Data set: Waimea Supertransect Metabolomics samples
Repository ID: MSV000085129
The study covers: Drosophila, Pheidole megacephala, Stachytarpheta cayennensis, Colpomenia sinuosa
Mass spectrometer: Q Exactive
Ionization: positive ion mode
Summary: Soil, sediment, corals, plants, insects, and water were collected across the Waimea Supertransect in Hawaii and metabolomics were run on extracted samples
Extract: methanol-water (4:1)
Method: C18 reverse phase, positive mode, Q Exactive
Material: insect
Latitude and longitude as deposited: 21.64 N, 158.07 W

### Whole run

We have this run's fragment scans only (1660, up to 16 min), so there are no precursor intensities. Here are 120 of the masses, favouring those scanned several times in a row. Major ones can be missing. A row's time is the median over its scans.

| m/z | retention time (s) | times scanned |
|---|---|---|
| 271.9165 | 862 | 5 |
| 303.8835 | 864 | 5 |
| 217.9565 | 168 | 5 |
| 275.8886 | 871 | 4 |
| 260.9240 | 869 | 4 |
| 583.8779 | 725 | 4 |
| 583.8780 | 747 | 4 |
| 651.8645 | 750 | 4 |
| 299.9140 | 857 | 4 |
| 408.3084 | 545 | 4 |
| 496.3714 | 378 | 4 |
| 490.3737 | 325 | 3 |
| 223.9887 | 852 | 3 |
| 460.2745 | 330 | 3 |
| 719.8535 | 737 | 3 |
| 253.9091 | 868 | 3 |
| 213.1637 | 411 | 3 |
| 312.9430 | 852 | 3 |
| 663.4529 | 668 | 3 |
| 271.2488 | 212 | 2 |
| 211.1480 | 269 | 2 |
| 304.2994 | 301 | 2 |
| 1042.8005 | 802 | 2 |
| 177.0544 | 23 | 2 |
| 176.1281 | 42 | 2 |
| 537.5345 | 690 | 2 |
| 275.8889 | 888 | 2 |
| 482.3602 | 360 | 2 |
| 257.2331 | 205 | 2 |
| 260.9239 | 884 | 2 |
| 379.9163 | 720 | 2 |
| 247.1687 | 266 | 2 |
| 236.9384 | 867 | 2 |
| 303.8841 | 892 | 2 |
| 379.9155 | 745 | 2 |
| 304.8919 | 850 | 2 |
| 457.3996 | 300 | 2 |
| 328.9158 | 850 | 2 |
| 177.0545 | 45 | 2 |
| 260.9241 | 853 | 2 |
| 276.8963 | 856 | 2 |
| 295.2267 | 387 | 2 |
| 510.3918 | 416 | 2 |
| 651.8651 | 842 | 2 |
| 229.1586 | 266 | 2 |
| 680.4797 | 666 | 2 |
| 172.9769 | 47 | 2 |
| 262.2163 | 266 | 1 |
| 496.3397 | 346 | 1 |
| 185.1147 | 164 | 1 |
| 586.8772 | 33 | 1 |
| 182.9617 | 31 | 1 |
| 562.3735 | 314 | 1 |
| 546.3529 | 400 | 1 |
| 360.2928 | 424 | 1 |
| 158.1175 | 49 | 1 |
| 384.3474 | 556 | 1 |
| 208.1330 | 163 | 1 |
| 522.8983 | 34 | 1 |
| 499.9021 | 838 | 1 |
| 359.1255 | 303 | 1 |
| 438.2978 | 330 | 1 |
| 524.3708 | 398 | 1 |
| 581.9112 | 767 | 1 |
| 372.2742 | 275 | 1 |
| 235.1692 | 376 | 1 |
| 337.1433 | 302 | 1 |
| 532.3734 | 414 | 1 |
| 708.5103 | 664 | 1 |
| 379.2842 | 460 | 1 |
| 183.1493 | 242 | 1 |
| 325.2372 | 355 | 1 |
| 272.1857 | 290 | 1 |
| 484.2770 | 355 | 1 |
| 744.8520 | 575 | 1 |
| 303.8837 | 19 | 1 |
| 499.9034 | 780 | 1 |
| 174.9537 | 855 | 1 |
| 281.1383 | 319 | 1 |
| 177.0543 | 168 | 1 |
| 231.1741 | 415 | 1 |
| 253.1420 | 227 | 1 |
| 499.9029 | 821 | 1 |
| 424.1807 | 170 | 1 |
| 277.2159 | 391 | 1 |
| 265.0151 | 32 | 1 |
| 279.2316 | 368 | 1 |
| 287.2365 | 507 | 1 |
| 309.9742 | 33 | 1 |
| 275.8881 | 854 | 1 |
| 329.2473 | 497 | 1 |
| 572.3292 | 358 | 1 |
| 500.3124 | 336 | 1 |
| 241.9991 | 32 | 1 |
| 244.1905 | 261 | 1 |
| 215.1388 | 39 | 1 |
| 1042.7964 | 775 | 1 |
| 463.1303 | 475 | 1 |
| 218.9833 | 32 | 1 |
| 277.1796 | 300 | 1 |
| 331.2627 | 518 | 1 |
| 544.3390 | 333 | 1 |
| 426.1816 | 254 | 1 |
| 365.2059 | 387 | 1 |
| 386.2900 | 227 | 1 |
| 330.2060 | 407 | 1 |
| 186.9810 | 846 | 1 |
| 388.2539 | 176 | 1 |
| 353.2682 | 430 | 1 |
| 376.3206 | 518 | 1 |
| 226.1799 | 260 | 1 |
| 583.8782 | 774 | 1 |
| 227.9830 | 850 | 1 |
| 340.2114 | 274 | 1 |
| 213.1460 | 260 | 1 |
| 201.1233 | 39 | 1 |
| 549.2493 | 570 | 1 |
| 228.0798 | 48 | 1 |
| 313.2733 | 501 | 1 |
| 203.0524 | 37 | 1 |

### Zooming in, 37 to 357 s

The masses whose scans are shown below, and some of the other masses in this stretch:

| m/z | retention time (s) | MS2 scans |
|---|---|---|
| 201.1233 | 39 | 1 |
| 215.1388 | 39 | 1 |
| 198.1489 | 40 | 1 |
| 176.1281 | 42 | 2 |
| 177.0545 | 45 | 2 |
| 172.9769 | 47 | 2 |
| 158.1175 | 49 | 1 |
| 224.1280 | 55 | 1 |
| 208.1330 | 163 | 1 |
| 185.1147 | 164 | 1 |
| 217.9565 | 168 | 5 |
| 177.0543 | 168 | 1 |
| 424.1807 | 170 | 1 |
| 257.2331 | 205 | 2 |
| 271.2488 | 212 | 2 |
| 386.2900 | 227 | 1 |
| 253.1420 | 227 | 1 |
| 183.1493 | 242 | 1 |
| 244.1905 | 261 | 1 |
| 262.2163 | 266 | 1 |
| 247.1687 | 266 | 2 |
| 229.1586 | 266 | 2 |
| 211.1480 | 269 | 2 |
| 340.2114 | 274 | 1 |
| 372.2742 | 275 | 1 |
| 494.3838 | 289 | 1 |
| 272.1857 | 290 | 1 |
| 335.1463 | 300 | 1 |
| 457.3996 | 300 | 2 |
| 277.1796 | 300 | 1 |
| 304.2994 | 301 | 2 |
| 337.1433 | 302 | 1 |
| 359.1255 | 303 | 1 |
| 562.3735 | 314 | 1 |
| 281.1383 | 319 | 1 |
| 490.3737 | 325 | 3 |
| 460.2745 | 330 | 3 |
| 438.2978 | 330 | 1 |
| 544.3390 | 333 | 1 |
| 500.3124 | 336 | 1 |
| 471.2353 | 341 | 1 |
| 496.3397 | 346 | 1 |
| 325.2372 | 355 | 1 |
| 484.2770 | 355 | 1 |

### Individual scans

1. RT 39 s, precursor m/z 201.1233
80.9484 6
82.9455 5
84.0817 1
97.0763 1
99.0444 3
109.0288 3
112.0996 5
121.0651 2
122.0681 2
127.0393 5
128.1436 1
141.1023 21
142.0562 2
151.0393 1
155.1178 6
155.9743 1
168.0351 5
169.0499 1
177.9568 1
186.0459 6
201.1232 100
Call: Ion C9H17N2O3+, likely [M+H]+ of C9H16N2O3; structure open.
Peak formulas, by exact mass:
  97.0763 C5H9N2+ (loss of C4H8O3)
  99.0444 C5H7O2+ (loss of C4H10N2O)
  109.0288 C6H5O2+
  121.0651 C8H9O+
  127.0393 C6H7O3+ (loss of C3H10N2)
  141.1023 C7H13N2O+ (loss of C2H4O2)
  155.1178 C8H15N2O+ (loss of CH2O2)
  201.1232 precursor

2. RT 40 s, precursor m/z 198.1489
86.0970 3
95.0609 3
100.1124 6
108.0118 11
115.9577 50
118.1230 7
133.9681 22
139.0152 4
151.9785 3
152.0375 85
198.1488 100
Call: Tentative composition C11H20NO2+. This scan alone may not settle the call. Some main peaks are unassigned, so the spectrum may be mixed.

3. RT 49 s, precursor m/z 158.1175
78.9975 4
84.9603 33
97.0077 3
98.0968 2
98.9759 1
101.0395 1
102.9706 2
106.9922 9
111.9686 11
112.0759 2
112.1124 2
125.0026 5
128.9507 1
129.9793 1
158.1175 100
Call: Ion formula C8H16NO2+; adduct and structure open. Another ion of the same compound would help confirm this.

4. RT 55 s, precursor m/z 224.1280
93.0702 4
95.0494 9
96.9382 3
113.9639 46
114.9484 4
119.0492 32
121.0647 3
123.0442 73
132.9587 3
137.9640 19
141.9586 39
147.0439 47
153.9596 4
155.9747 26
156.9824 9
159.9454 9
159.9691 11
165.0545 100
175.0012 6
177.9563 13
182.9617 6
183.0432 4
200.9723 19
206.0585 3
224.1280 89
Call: Ion formula C12H18NO3+; adduct and structure open.
Peak formulas, by exact mass:
  95.0494 C6H7O+ (loss of C6H11NO2)
  119.0492 C8H7O+ (loss of C4H11NO2)
  123.0442 C7H7O2+ (loss of C5H11NO)
  147.0439 C9H7O2+
  165.0545 C9H9O3+ (loss of C3H9N)
  224.1280 precursor

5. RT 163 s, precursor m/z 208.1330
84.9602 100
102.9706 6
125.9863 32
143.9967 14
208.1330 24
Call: Tentative composition C12H18NO2+. Another ion of the same compound would help confirm this. Some main peaks are unassigned, so the spectrum may be mixed.

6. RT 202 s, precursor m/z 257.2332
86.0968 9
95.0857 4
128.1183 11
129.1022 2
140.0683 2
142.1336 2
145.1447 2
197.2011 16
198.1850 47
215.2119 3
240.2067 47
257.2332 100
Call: Ion C13H29N4O+, likely [M+H]+ of C13H28N4O; structure open. Class: Fatty Acyls.
Peak formulas, by exact mass:
  86.0968 C5H12N+ (loss of C8H17N3O)
  95.0857 C7H11+ (loss of C6H18N4O)
  128.1183 C6H14N3+ (loss of C7H15NO)
  142.1336 C7H16N3+ (loss of C6H13NO)
  145.1447 C6H17N4+ (loss of C7H12O)
  197.2011 C12H25N2+ (loss of CH4N2O)
  198.1850 C12H24NO+ (loss of CH5N3)
  215.2119 C12H27N2O+ (loss of CH2N2)
  240.2067 C13H26N3O+ (loss of NH3)
  257.2332 precursor

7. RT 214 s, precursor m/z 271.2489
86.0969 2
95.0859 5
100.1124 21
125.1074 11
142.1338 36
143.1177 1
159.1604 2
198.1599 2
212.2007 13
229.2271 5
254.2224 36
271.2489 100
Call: Ion C14H31N4O+, likely [M+H]+ of C14H30N4O; structure open.
Peak formulas, by exact mass:
  86.0969 C5H12N+ (loss of C9H19N3O)
  95.0859 C7H11+ (loss of C7H20N4O)
  100.1124 C6H14N+ (loss of C8H17N3O)
  125.1074 C7H13N2+ (loss of C7H18N2O)
  142.1338 C7H16N3+ (loss of C7H15NO)
  159.1604 C7H19N4+ (loss of C7H12O)
  198.1599 C10H20N3O+ (loss of C4H11N)
  212.2007 C13H26NO+ (loss of CH5N3)
  229.2271 C13H29N2O+ (loss of CH2N2)
  254.2224 C14H28N3O+ (loss of NH3)
  271.2489 precursor

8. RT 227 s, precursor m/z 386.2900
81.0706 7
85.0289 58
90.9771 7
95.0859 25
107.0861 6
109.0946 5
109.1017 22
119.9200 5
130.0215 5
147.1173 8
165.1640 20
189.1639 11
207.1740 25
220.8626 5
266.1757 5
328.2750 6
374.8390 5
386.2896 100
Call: Ion formula C21H40NO5+; adduct and structure open.
Peak formulas, by exact mass:
  81.0706 C6H9+
  85.0289 C4H5O2+
  95.0859 C7H11+
  107.0861 C8H11+
  109.1017 C8H13+
  147.1173 C11H15+
  165.1640 C12H21+
  189.1639 C14H21+
  207.1740 C14H23O+ (loss of C7H17NO4)
  386.2896 precursor

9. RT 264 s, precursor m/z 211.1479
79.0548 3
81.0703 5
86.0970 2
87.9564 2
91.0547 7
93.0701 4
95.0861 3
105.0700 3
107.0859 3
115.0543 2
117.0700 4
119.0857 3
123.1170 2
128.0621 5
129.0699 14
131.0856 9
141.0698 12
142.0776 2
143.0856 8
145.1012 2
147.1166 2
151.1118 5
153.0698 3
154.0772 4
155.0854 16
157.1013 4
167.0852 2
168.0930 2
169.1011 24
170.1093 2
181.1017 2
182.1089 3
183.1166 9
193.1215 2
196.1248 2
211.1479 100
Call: Ion formula C16H19+; adduct and structure open.
Peak formulas, by exact mass:
  79.0548 C6H7+ (loss of C10H12)
  81.0703 C6H9+ (loss of C10H10)
  91.0547 C7H7+ (loss of C9H12)
  93.0701 C7H9+ (loss of C9H10)
  95.0861 C7H11+ (loss of C9H8)
  105.0700 C8H9+ (loss of C8H10)
  107.0859 C8H11+ (loss of C8H8)
  115.0543 C9H7+ (loss of C7H12)
  117.0700 C9H9+ (loss of C7H10)
  119.0857 C9H11+ (loss of C7H8)
  123.1170 C9H15+ (loss of C7H4)
  128.0621 C10H8+•
  129.0699 C10H9+ (loss of C6H10)
  131.0856 C10H11+ (loss of C6H8)
  141.0698 C11H9+ (loss of C5H10)
  143.0856 C11H11+ (loss of C5H8)
  145.1012 C11H13+ (loss of C5H6)
  147.1166 C11H15+ (loss of C5H4)
  153.0698 C12H9+ (loss of C4H10)
  154.0772 C12H10+•
  155.0854 C12H11+ (loss of C4H8)
  157.1013 C12H13+ (loss of C4H6)
  167.0852 C13H11+ (loss of C3H8)
  169.1011 C13H13+ (loss of C3H6)
  181.1017 C14H13+ (loss of C2H6)
  182.1089 C14H14+•
  183.1166 C14H15+ (loss of C2H4)
  211.1479 precursor

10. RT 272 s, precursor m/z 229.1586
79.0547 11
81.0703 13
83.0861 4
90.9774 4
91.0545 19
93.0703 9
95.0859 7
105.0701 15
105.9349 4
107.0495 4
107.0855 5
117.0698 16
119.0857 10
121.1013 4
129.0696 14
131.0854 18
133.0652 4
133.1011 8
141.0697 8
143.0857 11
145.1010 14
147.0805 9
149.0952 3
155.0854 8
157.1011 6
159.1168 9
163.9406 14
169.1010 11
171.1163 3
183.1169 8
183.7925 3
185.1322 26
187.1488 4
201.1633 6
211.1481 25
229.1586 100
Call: Ion formula C16H21O+; adduct and structure open.
Peak formulas, by exact mass:
  79.0547 C6H7+ (loss of C10H14O)
  81.0703 C6H9+ (loss of C10H12O)
  83.0861 C6H11+ (loss of C10H10O)
  91.0545 C7H7+ (loss of C9H14O)
  93.0703 C7H9+ (loss of C9H12O)
  95.0859 C7H11+ (loss of C9H10O)
  105.0701 C8H9+ (loss of C8H12O)
  107.0495 C7H7O+ (loss of C9H14)
  107.0855 C8H11+ (loss of C8H10O)
  117.0698 C9H9+ (loss of C7H12O)
  119.0857 C9H11+ (loss of C7H10O)
  121.1013 C9H13+ (loss of C7H8O)
  129.0696 C10H9+ (loss of C6H12O)
  131.0854 C10H11+ (loss of C6H10O)
  133.0652 C9H9O+ (loss of C7H12)
  133.1011 C10H13+ (loss of C6H8O)
  141.0697 C11H9+ (loss of C5H12O)
  143.0857 C11H11+ (loss of C5H10O)
  145.1010 C11H13+ (loss of C5H8O)
  147.0805 C10H11O+ (loss of C6H10)
  155.0854 C12H11+ (loss of C4H10O)
  157.1011 C12H13+ (loss of C4H8O)
  159.1168 C12H15+ (loss of C4H6O)
  169.1010 C13H13+ (loss of C3H8O)
  171.1163 C13H15+ (loss of C3H6O)
  183.1169 C14H15+ (loss of C2H6O)
  185.1322 C14H17+ (loss of C2H4O)
  187.1488 C14H19+ (loss of C2H2O)
  201.1633 C15H21+ (loss of CO)
  211.1481 C16H19+ (loss of H2O)
  229.1586 precursor

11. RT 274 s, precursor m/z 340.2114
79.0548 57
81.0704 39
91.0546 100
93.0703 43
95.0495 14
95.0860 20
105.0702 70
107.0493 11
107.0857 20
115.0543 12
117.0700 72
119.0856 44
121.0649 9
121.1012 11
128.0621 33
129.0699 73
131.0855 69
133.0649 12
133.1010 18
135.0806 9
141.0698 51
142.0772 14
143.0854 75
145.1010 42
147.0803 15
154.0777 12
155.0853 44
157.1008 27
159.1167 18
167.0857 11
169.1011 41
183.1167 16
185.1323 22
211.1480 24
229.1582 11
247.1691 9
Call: Ion C18H30NO5+, likely [M+NH4]+ of C18H26O5; structure open.
Peak formulas, by exact mass:
  79.0548 C6H7+
  81.0704 C6H9+
  91.0546 C7H7+
  93.0703 C7H9+
  95.0495 C6H7O+
  95.0860 C7H11+
  105.0702 C8H9+
  107.0493 C7H7O+
  107.0857 C8H11+
  115.0543 C9H7+
  117.0700 C9H9+
  119.0856 C9H11+
  121.0649 C8H9O+
  121.1012 C9H13+
  128.0621 C10H8+•
  129.0699 C10H9+
  131.0855 C10H11+
  133.0649 C9H9O+
  133.1010 C10H13+
  135.0806 C9H11O+
  141.0698 C11H9+
  142.0772 C11H10+•
  143.0854 C11H11+
  145.1010 C11H13+ (loss of C7H17NO5)
  147.0803 C10H11O+ (loss of C8H19NO4)
  154.0777 C12H10+•
  155.0853 C12H11+
  157.1008 C12H13+
  159.1167 C12H15+ (loss of C6H15NO5)
  167.0857 C13H11+
  169.1011 C13H13+
  183.1167 C14H15+
  185.1323 C14H17+
  211.1480 C16H19+
  229.1582 C16H21O+
  247.1691 C16H23O2+ (loss of C2H7NO3)

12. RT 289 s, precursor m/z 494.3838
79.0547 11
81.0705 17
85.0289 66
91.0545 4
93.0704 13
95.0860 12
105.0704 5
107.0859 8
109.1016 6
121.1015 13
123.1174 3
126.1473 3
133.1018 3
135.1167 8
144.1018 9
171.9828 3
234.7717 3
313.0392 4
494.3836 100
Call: Lipid: CAR 22:3;O (C29H51NO5, [M+H]+). The places of the oxygens and of any double bond are not determined.
Peak formulas, by exact mass:
  79.0547 C6H7+
  81.0705 C6H9+
  85.0289 C4H5O2+
  91.0545 C7H7+
  93.0704 C7H9+
  95.0860 C7H11+
  105.0704 C8H9+
  107.0859 C8H11+
  109.1016 C8H13+
  121.1015 C9H13+
  123.1174 C9H15+
  133.1018 C10H13+
  135.1167 C10H15+
  144.1018 C7H14NO2+
  494.3836 precursor

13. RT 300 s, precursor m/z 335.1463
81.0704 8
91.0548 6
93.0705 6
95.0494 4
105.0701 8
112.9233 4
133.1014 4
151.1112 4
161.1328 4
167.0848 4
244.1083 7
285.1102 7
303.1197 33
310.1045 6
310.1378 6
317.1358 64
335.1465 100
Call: Ion C16H24NaO6+, likely [M+Na]+ of C16H24O6; structure open.
Peak formulas, by exact mass:
  81.0704 C6H9+
  91.0548 C7H7+
  93.0705 C7H9+
  95.0494 C6H7O+
  105.0701 C8H9+
  133.1014 C10H13+
  151.1112 C10H15O+ (loss of C6H9NaO5)
  161.1328 C12H17+ (loss of C4H7NaO6)
  244.1083 C13H17NaO3+•
  317.1358 C16H22NaO5+ (loss of H2O)
  335.1465 precursor

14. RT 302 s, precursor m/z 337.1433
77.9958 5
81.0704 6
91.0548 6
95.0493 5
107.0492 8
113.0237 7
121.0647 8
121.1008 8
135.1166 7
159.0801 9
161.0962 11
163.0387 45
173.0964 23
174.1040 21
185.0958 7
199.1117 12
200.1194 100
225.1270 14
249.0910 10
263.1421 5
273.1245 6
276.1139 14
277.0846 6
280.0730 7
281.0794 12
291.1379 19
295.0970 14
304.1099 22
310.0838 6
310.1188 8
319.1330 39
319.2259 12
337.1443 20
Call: Ion formula C21H21O4+; adduct and structure open.
Peak formulas, by exact mass:
  81.0704 C6H9+
  91.0548 C7H7+
  95.0493 C6H7O+
  107.0492 C7H7O+
  113.0237 C5H5O3+
  121.0647 C8H9O+
  121.1008 C9H13+
  135.1166 C10H15+
  159.0801 C11H11O+ (loss of C10H10O3)
  161.0962 C11H13O+ (loss of C10H8O3)
  163.0387 C9H7O3+ (loss of C12H14O)
  173.0964 C12H13O+ (loss of C9H8O3)
  174.1040 C12H14O+•
  185.0958 C13H13O+ (loss of C8H8O3)
  199.1117 C14H15O+ (loss of C7H6O3)
  200.1194 C14H16O+•
  225.1270 C16H17O+ (loss of C5H4O3)
  249.0910 C17H13O2+ (loss of C4H8O2)
  291.1379 C20H19O2+ (loss of CH2O2)
  295.0970 C18H15O4+ (loss of C3H6)
  304.1099 C20H16O3+•
  319.1330 C21H19O3+ (loss of H2O)
  337.1443 precursor

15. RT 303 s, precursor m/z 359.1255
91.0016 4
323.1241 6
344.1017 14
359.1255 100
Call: Ion formula C21H20NaO4+; adduct and structure open. Another ion of the same compound would help confirm this.
Peak formulas, by exact mass:
  344.1017 C20H17NaO4+•
  359.1255 precursor

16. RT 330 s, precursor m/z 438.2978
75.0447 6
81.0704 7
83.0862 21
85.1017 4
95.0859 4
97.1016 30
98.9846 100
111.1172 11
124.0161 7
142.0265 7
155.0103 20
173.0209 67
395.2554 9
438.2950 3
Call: Ion formula C21H45NO6P+; adduct and structure open. Class: Glycerophospholipids.
Peak formulas, by exact mass:
  75.0447 C3H7O2+
  81.0704 C6H9+
  83.0862 C6H11+
  95.0859 C7H11+
  97.1016 C7H13+
  98.9846 H4O4P+
  111.1172 C8H15+
  124.0161 C2H7NO3P+
  142.0265 C2H9NO4P+
  155.0103 C3H8O5P+
  173.0209 C3H10O6P+
  395.2554 C19H40O6P+ (loss of C2H5N)
  438.2950 precursor

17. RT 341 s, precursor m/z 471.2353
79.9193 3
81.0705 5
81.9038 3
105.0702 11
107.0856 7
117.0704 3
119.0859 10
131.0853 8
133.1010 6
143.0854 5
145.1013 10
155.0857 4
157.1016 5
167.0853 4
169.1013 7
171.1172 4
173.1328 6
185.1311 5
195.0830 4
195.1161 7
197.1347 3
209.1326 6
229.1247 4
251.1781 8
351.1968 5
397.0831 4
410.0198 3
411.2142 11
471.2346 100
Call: Ion C25H36NaO7+, likely [M+Na]+ of C25H36O7; structure open.
Peak formulas, by exact mass:
  81.0705 C6H9+
  105.0702 C8H9+
  107.0856 C8H11+
  117.0704 C9H9+
  119.0859 C9H11+
  131.0853 C10H11+
  133.1010 C10H13+
  143.0854 C11H11+
  145.1013 C11H13+
  155.0857 C12H11+
  157.1016 C12H13+
  167.0853 C13H11+
  169.1013 C13H13+
  171.1172 C13H15+
  173.1328 C13H17+
  209.1326 C16H17+
  351.1968 C23H27O3+
  411.2142 C23H32NaO5+ (loss of C2H4O2)
  471.2346 precursor
Structure candidates for C25H36O7 [M+Na]+, most likely first:
  CC(=O)OC1CC2=CC(O)C3C4CCC(OC(C)=O)C4(C)CCC3C2(C)C(OC(C)=O)C1, p=0.25
  CC(=O)OC1CC2=CC(OC(C)=O)C3C4CCC(OC(C)=O)C4(C)CCC3C2(C)C(O)C1, p=0.08
  CC(=O)OC1CC2C3CC=C4CC(OC(C)=O)C(O)CC4(C)C3C(OC(C)=O)CC2(C)C1, p=0.06
  not listed, p=0.61

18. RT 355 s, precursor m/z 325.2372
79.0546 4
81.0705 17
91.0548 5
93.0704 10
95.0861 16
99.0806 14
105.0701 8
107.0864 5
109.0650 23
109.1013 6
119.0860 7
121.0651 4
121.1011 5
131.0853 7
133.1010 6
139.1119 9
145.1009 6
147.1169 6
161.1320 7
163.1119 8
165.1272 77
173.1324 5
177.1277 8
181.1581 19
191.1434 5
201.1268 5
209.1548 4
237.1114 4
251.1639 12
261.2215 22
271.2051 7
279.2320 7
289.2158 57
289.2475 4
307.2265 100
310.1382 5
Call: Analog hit: FA 18:2;O | [M+H]+ | delta +27.9949 | +CO. 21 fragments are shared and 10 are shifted. That gives C19H32O4 ([M+H]+). Treat the relationship as a lead only.
Peak formulas, by exact mass:
  79.0546 C6H7+
  81.0705 C6H9+
  93.0704 C7H9+
  95.0861 C7H11+
  99.0806 C6H11O+
  105.0701 C8H9+
  107.0864 C8H11+
  109.0650 C7H9O+
  109.1013 C8H13+
  119.0860 C9H11+
  121.0651 C8H9O+
  121.1011 C9H13+
  131.0853 C10H11+
  133.1010 C10H13+ (loss of C9H20O4)
  139.1119 C9H15O+ (loss of C10H18O3)
  145.1009 C11H13+
  147.1169 C11H15+ (loss of C8H18O4)
  161.1320 C12H17+ (loss of C7H16O4)
  163.1119 C11H15O+ (loss of C8H18O3)
  165.1272 C11H17O+ (loss of C8H16O3)
  173.1324 C13H17+
  177.1277 C12H17O+ (loss of C7H16O3)
  181.1581 C12H21O+ (loss of C7H12O3)
  191.1434 C13H19O+ (loss of C6H14O3)
  209.1548 C13H21O2+ (loss of C6H12O2)
  251.1639 C15H23O3+ (loss of C4H10O)
  261.2215 C18H29O+ (loss of CH2O2 + H2O)
  279.2320 C18H31O2+ (loss of CH2O2)
  289.2158 C19H29O2+ (loss of 2 H2O)
  307.2265 C19H31O3+ (loss of H2O)

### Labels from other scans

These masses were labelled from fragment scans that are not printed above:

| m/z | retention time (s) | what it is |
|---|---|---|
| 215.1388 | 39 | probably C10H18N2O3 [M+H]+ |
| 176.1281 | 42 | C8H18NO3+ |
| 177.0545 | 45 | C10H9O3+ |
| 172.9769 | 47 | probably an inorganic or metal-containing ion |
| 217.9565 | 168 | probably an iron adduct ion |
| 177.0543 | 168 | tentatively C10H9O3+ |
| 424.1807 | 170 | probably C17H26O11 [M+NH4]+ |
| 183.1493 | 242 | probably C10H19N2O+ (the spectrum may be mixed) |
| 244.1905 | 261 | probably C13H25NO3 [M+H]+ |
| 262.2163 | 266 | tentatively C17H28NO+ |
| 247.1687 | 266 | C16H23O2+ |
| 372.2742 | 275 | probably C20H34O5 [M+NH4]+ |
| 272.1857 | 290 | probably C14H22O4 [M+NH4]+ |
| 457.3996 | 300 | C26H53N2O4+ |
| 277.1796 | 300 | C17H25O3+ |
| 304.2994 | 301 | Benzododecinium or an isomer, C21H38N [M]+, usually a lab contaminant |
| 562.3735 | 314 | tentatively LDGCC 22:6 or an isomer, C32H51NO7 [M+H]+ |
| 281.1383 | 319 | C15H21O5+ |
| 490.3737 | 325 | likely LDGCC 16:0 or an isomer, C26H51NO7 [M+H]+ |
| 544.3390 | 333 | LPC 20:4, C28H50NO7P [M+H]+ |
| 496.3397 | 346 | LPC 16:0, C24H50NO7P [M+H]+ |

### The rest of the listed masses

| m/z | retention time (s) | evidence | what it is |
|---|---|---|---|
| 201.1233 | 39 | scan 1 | probably C9H16N2O3 [M+H]+ |
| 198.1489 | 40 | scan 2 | tentatively C11H20NO2+ (the spectrum may be mixed) |
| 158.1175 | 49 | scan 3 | probably C8H16NO2+ |
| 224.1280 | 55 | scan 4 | C12H18NO3+ |
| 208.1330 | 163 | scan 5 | tentatively C12H18NO2+ (the spectrum may be mixed) |
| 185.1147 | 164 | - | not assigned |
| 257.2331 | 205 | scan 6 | probably C13H28N4O [M+H]+ |
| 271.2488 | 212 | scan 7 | probably C14H30N4O [M+H]+ |
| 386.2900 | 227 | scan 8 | C21H40NO5+ |
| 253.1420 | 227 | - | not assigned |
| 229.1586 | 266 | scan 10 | C16H21O+ |
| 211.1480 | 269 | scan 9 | C16H19+ |
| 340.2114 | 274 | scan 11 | probably C18H26O5 [M+NH4]+ |
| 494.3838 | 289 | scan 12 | CAR 22:3;O, C29H51NO5 [M+H]+ |
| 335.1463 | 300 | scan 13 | probably C16H24O6 [M+Na]+ |
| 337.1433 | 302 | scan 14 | C21H21O4+ |
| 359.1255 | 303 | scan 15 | probably C21H20NaO4+ |
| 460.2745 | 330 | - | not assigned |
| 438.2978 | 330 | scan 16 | C21H45NO6P+ |
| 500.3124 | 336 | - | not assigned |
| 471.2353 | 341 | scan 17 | probably C25H36O7 [M+Na]+ |
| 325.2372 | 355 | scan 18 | probably C19H32O4 [M+H]+ |
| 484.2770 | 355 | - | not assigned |